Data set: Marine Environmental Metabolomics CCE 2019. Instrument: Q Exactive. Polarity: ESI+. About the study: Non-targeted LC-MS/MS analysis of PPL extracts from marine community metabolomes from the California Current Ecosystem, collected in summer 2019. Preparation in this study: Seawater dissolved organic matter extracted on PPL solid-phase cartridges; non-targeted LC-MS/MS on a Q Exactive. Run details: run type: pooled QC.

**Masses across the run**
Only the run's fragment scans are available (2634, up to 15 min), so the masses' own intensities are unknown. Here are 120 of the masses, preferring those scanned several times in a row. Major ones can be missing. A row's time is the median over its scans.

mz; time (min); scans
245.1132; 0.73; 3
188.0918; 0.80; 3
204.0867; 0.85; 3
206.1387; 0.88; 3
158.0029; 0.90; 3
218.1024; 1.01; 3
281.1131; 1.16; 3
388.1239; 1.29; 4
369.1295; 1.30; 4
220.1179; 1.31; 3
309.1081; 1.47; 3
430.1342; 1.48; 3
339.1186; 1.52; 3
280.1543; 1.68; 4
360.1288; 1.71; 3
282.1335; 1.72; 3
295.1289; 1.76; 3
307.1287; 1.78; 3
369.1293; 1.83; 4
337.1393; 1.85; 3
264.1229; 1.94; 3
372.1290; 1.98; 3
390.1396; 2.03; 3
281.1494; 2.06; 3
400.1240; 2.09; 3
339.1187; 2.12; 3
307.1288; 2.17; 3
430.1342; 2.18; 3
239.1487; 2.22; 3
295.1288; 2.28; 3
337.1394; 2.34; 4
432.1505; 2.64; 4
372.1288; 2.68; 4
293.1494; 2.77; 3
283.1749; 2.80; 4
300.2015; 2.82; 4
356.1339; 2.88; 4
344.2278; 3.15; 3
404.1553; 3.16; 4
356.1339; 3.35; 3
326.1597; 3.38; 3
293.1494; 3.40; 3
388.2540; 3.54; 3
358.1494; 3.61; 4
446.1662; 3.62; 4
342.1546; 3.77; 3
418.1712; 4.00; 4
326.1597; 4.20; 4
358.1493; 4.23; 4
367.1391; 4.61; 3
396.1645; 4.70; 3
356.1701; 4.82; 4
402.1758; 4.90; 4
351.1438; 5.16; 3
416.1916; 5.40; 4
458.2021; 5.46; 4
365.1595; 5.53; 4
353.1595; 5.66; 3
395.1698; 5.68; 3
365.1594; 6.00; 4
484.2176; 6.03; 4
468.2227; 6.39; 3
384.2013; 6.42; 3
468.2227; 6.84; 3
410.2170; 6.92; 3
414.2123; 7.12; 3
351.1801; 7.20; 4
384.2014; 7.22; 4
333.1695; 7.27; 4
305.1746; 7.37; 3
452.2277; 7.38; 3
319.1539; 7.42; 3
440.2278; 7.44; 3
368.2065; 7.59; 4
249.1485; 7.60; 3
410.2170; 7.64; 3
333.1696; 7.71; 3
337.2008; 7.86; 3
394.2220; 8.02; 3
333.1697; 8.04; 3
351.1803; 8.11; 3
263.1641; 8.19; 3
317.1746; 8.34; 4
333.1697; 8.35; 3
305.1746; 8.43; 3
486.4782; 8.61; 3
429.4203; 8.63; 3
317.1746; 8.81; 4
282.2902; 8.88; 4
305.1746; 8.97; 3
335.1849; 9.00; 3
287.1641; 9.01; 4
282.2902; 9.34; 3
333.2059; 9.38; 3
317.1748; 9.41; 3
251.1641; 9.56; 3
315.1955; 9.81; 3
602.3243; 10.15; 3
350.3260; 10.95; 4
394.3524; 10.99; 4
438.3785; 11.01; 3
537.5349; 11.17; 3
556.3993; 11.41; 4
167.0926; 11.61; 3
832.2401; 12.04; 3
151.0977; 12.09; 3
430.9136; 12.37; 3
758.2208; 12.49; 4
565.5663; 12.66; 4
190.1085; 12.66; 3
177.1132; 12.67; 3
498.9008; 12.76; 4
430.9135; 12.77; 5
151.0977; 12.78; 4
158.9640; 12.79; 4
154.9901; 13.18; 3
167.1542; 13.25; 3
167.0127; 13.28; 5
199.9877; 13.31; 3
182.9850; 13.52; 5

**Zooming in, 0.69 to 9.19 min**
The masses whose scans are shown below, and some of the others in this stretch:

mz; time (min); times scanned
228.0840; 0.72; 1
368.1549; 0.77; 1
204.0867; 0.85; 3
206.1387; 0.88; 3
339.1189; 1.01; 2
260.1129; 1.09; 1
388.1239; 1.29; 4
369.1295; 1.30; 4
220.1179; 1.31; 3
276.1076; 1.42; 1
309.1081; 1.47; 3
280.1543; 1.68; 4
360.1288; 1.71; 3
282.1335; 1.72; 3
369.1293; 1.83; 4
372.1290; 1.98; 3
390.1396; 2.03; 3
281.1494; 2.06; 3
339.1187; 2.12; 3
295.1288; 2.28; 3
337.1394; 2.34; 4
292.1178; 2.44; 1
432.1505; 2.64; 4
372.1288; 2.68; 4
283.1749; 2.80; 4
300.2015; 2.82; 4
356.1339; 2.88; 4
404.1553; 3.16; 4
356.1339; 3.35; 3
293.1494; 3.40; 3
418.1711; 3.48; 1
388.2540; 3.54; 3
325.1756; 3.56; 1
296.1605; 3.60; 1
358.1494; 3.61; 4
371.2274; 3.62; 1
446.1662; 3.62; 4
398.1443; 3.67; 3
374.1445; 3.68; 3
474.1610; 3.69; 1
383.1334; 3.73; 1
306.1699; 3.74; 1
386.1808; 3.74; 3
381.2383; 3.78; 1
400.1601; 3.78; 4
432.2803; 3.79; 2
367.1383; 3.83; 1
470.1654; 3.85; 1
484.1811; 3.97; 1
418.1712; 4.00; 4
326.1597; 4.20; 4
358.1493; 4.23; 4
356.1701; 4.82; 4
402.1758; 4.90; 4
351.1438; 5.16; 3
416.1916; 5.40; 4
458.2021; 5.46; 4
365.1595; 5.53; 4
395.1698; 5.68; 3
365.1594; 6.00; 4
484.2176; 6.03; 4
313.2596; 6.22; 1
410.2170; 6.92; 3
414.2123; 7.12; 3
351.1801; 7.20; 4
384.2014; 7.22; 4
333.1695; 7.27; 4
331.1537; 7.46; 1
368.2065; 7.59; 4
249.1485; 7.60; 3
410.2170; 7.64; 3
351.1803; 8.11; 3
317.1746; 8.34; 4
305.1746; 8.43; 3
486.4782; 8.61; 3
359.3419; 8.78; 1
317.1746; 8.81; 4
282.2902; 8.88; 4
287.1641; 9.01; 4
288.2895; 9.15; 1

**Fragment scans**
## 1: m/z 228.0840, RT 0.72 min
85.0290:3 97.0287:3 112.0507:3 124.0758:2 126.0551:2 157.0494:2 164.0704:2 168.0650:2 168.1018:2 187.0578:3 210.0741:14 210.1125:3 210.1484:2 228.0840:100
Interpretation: Ion C8H15NNaO5+, likely [M+Na]+ of C8H15NO5; structure open.
Peak assignments: 228.0840 C8H15NNaO5+ (precursor) | 210.0741 C8H13NNaO4+ loss of H2O | 187.0578 C6H12NaO5+ loss of C2H3N | 157.0494 C7H9O4+ | 126.0551 C6H8NO2+ | 124.0758 C7H10NO+ | 97.0287 C5H5O2+ | 85.0290 C4H5O2+

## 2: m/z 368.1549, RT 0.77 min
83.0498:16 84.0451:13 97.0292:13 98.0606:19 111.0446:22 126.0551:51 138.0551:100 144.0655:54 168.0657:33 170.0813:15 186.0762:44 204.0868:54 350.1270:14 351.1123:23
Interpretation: Ion C14H26NO10+, likely [M+H]+ of C14H25NO10; structure open.
Peak assignments: 204.0868 C8H14NO5+ | 186.0762 C8H12NO4+ | 170.0813 C8H12NO3+ | 168.0657 C8H10NO3+ | 144.0655 C6H10NO3+ | 138.0551 C7H8NO2+ | 126.0551 C6H8NO2+ | 111.0446 C6H7O2+ | 98.0606 C5H8NO+ | 97.0292 C5H5O2+ | 84.0451 C4H6NO+ | 83.0498 C5H7O+

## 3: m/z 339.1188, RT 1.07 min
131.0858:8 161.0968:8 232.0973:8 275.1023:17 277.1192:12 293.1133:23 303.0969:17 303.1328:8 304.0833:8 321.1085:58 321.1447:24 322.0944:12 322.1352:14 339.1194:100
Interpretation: The ion is C15H19N2O7+.
Peak assignments: 339.1194 C15H19N2O7+ (precursor) | 321.1085 C15H17N2O6+ loss of H2O | 304.0833 C15H14NO6+ loss of H2O + NH3 | 293.1133 C14H17N2O5+ loss of CH2O2 | 277.1192 C14H17N2O4+ loss of CH2O3 | 232.0973 C13H14NO3+ | 161.0968 C11H13O+ | 131.0858 C10H11+

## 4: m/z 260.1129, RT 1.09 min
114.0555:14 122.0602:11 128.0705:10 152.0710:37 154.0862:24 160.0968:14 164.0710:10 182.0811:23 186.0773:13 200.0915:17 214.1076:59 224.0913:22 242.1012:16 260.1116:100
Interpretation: Ion C11H18NO6+, likely [M+H]+ of C11H17NO6; structure open. Likely class: Carboxylic acids and derivatives.
Peak assignments: 260.1116 C11H18NO6+ (precursor) | 214.1076 C10H16NO4+ loss of CH2O2 | 200.0915 C9H14NO4+ loss of C2H4O2 | 186.0773 C8H12NO4+ loss of C3H6O2 | 182.0811 C9H12NO3+ loss of C2H6O3 | 164.0710 C9H10NO2+ | 160.0968 C7H14NO3+ | 154.0862 C8H12NO2+ | 152.0710 C8H10NO2+ | 128.0705 C6H10NO2+ | 122.0602 C7H8NO+ | 114.0555 C5H8NO2+

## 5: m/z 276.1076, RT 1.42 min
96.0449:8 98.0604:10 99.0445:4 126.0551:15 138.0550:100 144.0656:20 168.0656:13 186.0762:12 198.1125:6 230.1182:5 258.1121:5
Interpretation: The ion is C11H18NO7+. Likely class: Organooxygen compounds.
Peak assignments: 198.1125 C10H16NO3+ loss of CH2O4 | 186.0762 C8H12NO4+ loss of C3H6O3 | 168.0656 C8H10NO3+ | 144.0656 C6H10NO3+ | 138.0550 C7H8NO2+ | 126.0551 C6H8NO2+ | 99.0445 C5H7O2+ | 98.0604 C5H8NO+ | 96.0449 C5H6NO+

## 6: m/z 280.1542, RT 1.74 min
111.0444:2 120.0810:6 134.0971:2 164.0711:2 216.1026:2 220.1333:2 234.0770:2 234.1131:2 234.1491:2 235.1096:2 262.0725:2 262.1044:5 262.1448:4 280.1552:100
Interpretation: The ion is C15H22NO4+.
Peak assignments: 280.1552 C15H22NO4+ (precursor) | 262.1448 C15H20NO3+ loss of H2O | 234.1491 C14H20NO2+ loss of CH2O2 | 234.1131 C13H16NO3+ loss of C2H6O | 220.1333 C13H18NO2+ loss of C2H4O2 | 216.1026 C13H14NO2+ | 164.0711 C9H10NO2+ | 134.0971 C9H12N+ | 120.0810 C8H10N+ | 111.0444 C6H7O2+

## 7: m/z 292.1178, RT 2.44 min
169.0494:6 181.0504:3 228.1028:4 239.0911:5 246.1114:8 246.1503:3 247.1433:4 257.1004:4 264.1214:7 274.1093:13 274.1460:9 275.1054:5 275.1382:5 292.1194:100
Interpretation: The ion is C15H18NO5+.
Peak assignments: 292.1194 C15H18NO5+ (precursor) | 274.1093 C15H16NO4+ loss of H2O | 228.1028 C14H14NO2+ loss of CH2O2 + H2O | 181.0504 C9H9O4+ | 169.0494 C8H9O4+

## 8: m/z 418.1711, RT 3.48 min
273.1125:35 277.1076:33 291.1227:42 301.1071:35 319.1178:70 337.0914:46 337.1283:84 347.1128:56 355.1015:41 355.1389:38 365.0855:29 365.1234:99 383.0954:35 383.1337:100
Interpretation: Ion C18H28NO10+, likely [M+NH4]+ of C18H24O10; structure open.
Peak assignments: 365.1234 C18H21O8+ loss of 2 H2O + NH3 | 355.1389 C17H23O8+ loss of CH5NO2 | 347.1128 C18H19O7+ | 319.1178 C17H19O6+ | 301.1071 C17H17O5+ | 291.1227 C16H19O5+ | 277.1076 C15H17O5+ | 273.1125 C16H17O4+

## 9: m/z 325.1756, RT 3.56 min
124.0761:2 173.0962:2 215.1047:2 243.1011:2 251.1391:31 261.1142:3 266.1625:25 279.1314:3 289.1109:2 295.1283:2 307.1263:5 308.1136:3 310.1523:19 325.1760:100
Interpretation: Tentative composition C16H25N2O5+.
Peak assignments: 325.1760 C16H25N2O5+ (precursor) | 266.1625 C14H22N2O3+• | 251.1391 C13H19N2O3+ loss of C3H6O2 | 173.0962 C12H13O+ | 124.0761 C7H10NO+

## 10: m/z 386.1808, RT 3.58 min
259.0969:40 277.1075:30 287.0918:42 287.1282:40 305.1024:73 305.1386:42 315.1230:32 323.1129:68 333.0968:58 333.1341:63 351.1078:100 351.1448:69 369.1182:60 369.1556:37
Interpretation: Ion C18H28NO8+, likely [M+NH4]+ of C18H24O8; structure open.
Peak assignments: 369.1556 C18H25O8+ loss of NH3 | 351.1448 C18H23O7+ loss of H2O + NH3 | 333.1341 C18H21O6+ loss of 2 H2O + NH3 | 323.1129 C16H19O7+ | 315.1230 C18H19O5+ | 305.1386 C17H21O5+ | 305.1024 C16H17O6+ | 287.1282 C17H19O4+ | 287.0918 C16H15O5+ | 277.1075 C15H17O5+ | 259.0969 C15H15O4+

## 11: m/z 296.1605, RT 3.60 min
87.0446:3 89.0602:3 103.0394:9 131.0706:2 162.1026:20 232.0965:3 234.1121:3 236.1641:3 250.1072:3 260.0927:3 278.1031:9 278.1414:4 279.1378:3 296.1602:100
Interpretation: Tentative composition C14H22N3O4+. Another ion of the same compound would help confirm this.
Peak assignments: 296.1602 C14H22N3O4+ (precursor) | 162.1026 C9H12N3+ | 131.0706 C6H11O3+ | 103.0394 C4H7O3+ | 87.0446 C4H7O2+

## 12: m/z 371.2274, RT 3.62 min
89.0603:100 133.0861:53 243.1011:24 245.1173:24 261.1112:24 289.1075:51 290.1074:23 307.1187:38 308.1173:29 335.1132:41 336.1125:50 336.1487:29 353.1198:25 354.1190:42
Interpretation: Tentative composition C16H35O9+. Some main peaks are unassigned, so the spectrum may be mixed.

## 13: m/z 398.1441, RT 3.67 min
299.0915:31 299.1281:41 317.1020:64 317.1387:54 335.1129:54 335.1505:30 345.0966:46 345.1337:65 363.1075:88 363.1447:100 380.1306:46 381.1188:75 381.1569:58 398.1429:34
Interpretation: The ion is C18H24NO9+.

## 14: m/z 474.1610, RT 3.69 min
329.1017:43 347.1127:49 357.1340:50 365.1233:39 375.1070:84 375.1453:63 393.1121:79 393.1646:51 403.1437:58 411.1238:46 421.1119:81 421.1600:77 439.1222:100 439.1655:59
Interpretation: The ion is C20H28NO12+.

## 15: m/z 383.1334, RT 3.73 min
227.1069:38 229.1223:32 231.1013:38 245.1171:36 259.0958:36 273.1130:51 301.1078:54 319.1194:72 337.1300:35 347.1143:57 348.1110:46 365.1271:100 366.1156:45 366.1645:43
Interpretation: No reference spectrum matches. No confident formula. Mass differences fit 2 H2O to 347.1143, CH2O2 to 337.1300, CH2O2 + H2O to 319.1194.

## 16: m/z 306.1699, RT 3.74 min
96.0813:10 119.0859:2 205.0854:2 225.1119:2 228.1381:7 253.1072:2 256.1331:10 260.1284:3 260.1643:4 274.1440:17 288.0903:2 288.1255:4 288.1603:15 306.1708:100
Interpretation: Ion C17H24NO4+, likely [M+H]+ of C17H23NO4; structure open.
Peak assignments: 306.1708 C17H24NO4+ (precursor) | 288.1603 C17H22NO3+ loss of H2O | 274.1440 C16H20NO3+ loss of CH4O | 260.1284 C15H18NO3+ loss of C2H6O | 256.1331 C16H18NO2+ | 228.1381 C15H18NO+ loss of C2H6O3 | 225.1119 C12H17O4+ loss of C5H7N | 119.0859 C9H11+ | 96.0813 C6H10N+

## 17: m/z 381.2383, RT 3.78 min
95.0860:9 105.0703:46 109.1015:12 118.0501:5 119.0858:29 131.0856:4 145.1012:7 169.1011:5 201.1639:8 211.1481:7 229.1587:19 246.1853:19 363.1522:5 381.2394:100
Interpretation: Tentative composition C20H33N2O5+. Another ion of the same compound would help confirm this.
Peak assignments: 381.2394 C20H33N2O5+ (precursor) | 246.1853 C16H24NO+ | 229.1587 C16H21O+ | 201.1639 C15H21+ | 169.1011 C13H13+ | 131.0856 C10H11+ | 119.0858 C9H11+ | 118.0501 C4H8NO3+ | 109.1015 C8H13+ | 105.0703 C8H9+ | 95.0860 C7H11+

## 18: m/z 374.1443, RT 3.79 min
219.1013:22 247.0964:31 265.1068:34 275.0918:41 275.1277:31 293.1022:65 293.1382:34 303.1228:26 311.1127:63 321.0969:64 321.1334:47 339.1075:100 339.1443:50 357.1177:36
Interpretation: Ion C16H24NO9+, likely [M+NH4]+ of C16H20O9; structure open.

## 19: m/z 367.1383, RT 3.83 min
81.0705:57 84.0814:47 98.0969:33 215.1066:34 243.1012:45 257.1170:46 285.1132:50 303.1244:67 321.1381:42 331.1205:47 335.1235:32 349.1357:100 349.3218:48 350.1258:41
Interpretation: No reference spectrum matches. No confident formula. Mass differences fit CH2O2 + H2O to 303.1244. Low-mass fragments fit 98.0969 C6H12N+, 84.0814 C5H10N+, 81.0705 C6H9+. Often a marker: 84.0814 (lysine or pipecolate immonium); isomers are possible.

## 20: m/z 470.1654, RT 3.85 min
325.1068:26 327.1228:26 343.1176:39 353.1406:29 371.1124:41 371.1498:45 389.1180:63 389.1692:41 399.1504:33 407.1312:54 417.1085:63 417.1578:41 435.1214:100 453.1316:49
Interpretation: Tentative composition C21H28NO11+.

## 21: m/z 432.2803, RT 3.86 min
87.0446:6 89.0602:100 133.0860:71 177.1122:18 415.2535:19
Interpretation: Likely Nonaethylene glycol, OCCOCCOCCOCCOCCOCCOCCOCCOCCO (C18H38O10, [M+NH4]+). Likely class: Organooxygen compounds.
Possible structures for C18H38O10 [M+NH4]+ (probability): Nonaethylene glycol, OCCOCCOCCOCCOCCOCCOCCOCCOCCO 0.88 | not listed 0.12
Peak assignments: 177.1122 C8H17O4+ (piece *CCOCCOCCOCCO) | 89.0602 C4H9O2+ (piece *CCOCCO) | 87.0446 C4H7O2+

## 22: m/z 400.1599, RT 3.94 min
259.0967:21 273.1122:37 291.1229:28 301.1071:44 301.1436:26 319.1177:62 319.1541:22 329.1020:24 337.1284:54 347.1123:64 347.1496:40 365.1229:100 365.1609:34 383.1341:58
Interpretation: Ion C18H26NO9+, likely [M+NH4]+ of C18H22O9; structure open.
Peak assignments: 383.1341 C18H23O9+ loss of NH3 | 337.1284 C17H21O7+ loss of CH5NO2 | 319.1177 C17H19O6+ | 301.1071 C17H17O5+ | 291.1229 C16H19O5+ | 273.1122 C16H17O4+ | 259.0967 C15H15O4+

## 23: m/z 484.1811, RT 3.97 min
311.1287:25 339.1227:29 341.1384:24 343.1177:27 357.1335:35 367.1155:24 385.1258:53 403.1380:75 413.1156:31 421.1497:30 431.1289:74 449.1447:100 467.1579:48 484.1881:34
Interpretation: The ion is C22H30NO11+.
Peak assignments: 484.1881 C22H30NO11+ (precursor) | 449.1447 C22H25O10+ loss of H2O + NH3 | 421.1497 C21H25O9+ loss of CH5NO2 | 357.1335 C20H21O6+ | 343.1177 C19H19O6+ | 311.1287 C19H19O4+

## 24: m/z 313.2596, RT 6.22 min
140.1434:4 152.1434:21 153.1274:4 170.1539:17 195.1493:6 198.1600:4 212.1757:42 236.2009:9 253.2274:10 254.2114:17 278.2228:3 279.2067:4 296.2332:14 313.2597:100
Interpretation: Ion C16H33N4O2+, likely [M+H]+ of C16H32N4O2; structure open.
Peak assignments: 313.2597 C16H33N4O2+ (precursor) | 278.2228 C16H28N3O+ loss of H2O + NH3 | 253.2274 C15H29N2O+ loss of CH4N2O | 236.2009 C15H26NO+ loss of CH7N3O | 212.1757 C11H22N3O+ | 198.1600 C10H20N3O+ | 195.1493 C11H19N2O+ | 170.1539 C10H20NO+ | 153.1274 C10H17O+ | 152.1434 C10H18N+ | 140.1434 C9H18N+

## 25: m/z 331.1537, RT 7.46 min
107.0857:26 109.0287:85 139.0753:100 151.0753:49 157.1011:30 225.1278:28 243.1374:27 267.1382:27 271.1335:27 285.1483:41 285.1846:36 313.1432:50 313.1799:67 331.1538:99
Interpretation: The ion is C19H23O5+.
Peak assignments: 331.1538 C19H23O5+ (precursor) | 271.1335 C17H19O3+ loss of C2H4O2 | 267.1382 C18H19O2+ loss of CH2O2 + H2O | 225.1278 C16H17O+ | 157.1011 C12H13+ | 151.0753 C9H11O2+ | 139.0753 C8H11O2+ | 109.0287 C6H5O2+ | 107.0857 C8H11+

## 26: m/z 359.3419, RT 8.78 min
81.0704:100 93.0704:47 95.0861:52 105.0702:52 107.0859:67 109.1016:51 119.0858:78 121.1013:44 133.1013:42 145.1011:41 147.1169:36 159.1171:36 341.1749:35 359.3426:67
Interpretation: Ion C24H43N2+, likely [M+H]+ of C24H42N2; structure open.
Peak assignments: 359.3426 C24H43N2+ (precursor) | 159.1171 C12H15+ | 147.1169 C11H15+ | 121.1013 C9H13+ | 119.0858 C9H11+ | 109.1016 C8H13+ | 107.0859 C8H11+ | 105.0702 C8H9+ | 95.0861 C7H11+ | 93.0704 C7H9+ | 81.0704 C6H9+

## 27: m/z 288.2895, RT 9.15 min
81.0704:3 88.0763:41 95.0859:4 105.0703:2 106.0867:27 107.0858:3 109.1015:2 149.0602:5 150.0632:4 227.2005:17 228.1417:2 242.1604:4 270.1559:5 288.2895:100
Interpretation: The ion is C17H38NO2+.
Peak assignments: 288.2895 C17H38NO2+ (precursor) | 109.1015 C8H13+ | 107.0858 C8H11+ | 95.0859 C7H11+ | 81.0704 C6H9+

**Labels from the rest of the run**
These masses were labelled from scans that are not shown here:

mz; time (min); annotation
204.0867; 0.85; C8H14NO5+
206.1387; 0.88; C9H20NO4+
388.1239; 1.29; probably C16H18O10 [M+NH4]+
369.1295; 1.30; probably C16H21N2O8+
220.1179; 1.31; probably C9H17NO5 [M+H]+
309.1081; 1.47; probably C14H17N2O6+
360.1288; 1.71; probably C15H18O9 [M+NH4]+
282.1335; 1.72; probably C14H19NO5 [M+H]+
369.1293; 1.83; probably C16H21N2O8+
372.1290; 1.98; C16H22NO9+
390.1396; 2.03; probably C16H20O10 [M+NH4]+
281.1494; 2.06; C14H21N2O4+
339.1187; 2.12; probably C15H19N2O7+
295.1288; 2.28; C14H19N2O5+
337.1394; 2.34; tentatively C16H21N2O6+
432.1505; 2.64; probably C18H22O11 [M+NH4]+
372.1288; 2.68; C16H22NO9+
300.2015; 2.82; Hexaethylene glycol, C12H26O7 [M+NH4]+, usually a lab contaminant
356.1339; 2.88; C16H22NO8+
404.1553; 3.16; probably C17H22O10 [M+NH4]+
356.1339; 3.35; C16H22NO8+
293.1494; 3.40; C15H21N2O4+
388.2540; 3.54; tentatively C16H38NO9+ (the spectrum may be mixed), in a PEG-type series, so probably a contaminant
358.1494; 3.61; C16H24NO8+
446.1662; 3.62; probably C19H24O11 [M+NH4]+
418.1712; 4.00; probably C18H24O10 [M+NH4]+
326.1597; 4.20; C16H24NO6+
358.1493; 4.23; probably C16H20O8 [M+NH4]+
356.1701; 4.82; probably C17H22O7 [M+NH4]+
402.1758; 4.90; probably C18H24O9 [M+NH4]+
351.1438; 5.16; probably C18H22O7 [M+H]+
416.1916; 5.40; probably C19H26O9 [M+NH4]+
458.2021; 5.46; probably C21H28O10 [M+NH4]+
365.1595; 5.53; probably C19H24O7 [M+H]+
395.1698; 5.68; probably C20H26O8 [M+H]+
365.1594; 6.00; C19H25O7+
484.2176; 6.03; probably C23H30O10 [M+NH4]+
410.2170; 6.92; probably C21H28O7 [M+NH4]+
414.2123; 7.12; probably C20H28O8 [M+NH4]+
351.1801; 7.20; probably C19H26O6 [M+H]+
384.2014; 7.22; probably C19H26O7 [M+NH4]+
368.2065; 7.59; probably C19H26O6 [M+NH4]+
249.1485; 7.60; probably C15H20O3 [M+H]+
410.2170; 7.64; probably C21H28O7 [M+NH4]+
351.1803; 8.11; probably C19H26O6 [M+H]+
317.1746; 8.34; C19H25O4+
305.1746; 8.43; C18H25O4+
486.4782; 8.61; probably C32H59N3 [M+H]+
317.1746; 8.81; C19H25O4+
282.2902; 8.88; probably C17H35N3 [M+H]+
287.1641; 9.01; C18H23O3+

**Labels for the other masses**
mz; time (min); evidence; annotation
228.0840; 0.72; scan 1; probably C8H15NO5 [M+Na]+
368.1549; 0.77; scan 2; probably C14H25NO10 [M+H]+
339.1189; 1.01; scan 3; C15H19N2O7+
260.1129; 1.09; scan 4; probably C11H17NO6 [M+H]+
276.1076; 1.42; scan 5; C11H18NO7+
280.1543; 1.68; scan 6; C15H22NO4+
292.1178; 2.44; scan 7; C15H18NO5+
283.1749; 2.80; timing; probably [M+H]+ of the molecule that gives 300.2015 (Hexaethylene glycol), usually a lab contaminant
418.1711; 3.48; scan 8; probably C18H24O10 [M+NH4]+
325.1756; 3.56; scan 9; tentatively C16H25N2O5+
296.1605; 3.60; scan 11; tentatively C14H22N3O4+
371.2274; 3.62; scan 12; tentatively C16H35O9+ (the spectrum may be mixed)
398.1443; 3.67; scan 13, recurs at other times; probably C18H24NO9+ (perhaps background, or a peak's tail)
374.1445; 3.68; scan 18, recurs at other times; probably C16H20O9 [M+NH4]+ (perhaps background, or a peak's tail)
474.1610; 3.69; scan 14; probably C20H28NO12+
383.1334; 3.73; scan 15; unassigned
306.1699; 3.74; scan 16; probably C17H23NO4 [M+H]+
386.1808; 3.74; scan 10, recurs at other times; probably C18H24O8 [M+NH4]+ (perhaps background, or a peak's tail)
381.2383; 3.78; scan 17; tentatively C20H33N2O5+
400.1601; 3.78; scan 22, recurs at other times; probably C18H22O9 [M+NH4]+ (perhaps background, or a peak's tail)
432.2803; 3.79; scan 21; likely Nonaethylene glycol, C18H38O10 [M+NH4]+, usually a lab contaminant
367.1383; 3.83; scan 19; unassigned
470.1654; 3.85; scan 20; tentatively C21H28NO11+
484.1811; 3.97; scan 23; C22H30NO11+
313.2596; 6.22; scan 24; probably C16H32N4O2 [M+H]+
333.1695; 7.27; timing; probably [M+H-H2O]+ of the molecule that gives 351.1801 (C19H26O6)
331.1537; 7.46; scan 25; C19H23O5+
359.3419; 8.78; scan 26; probably C24H42N2 [M+H]+
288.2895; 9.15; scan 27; C17H38NO2+

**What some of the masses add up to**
- At 2.82 min, 2 masses probably come from one molecule, Hexaethylene glycol (C12H26O7), usually a lab contaminant: 300.2015 [M+NH4]+ and 283.1749 [M+H]+.
- At 7.20 min, 2 masses probably come from one molecule, C19H26O6: 351.1801 [M+H]+ and 333.1695 [M+H-H2O]+.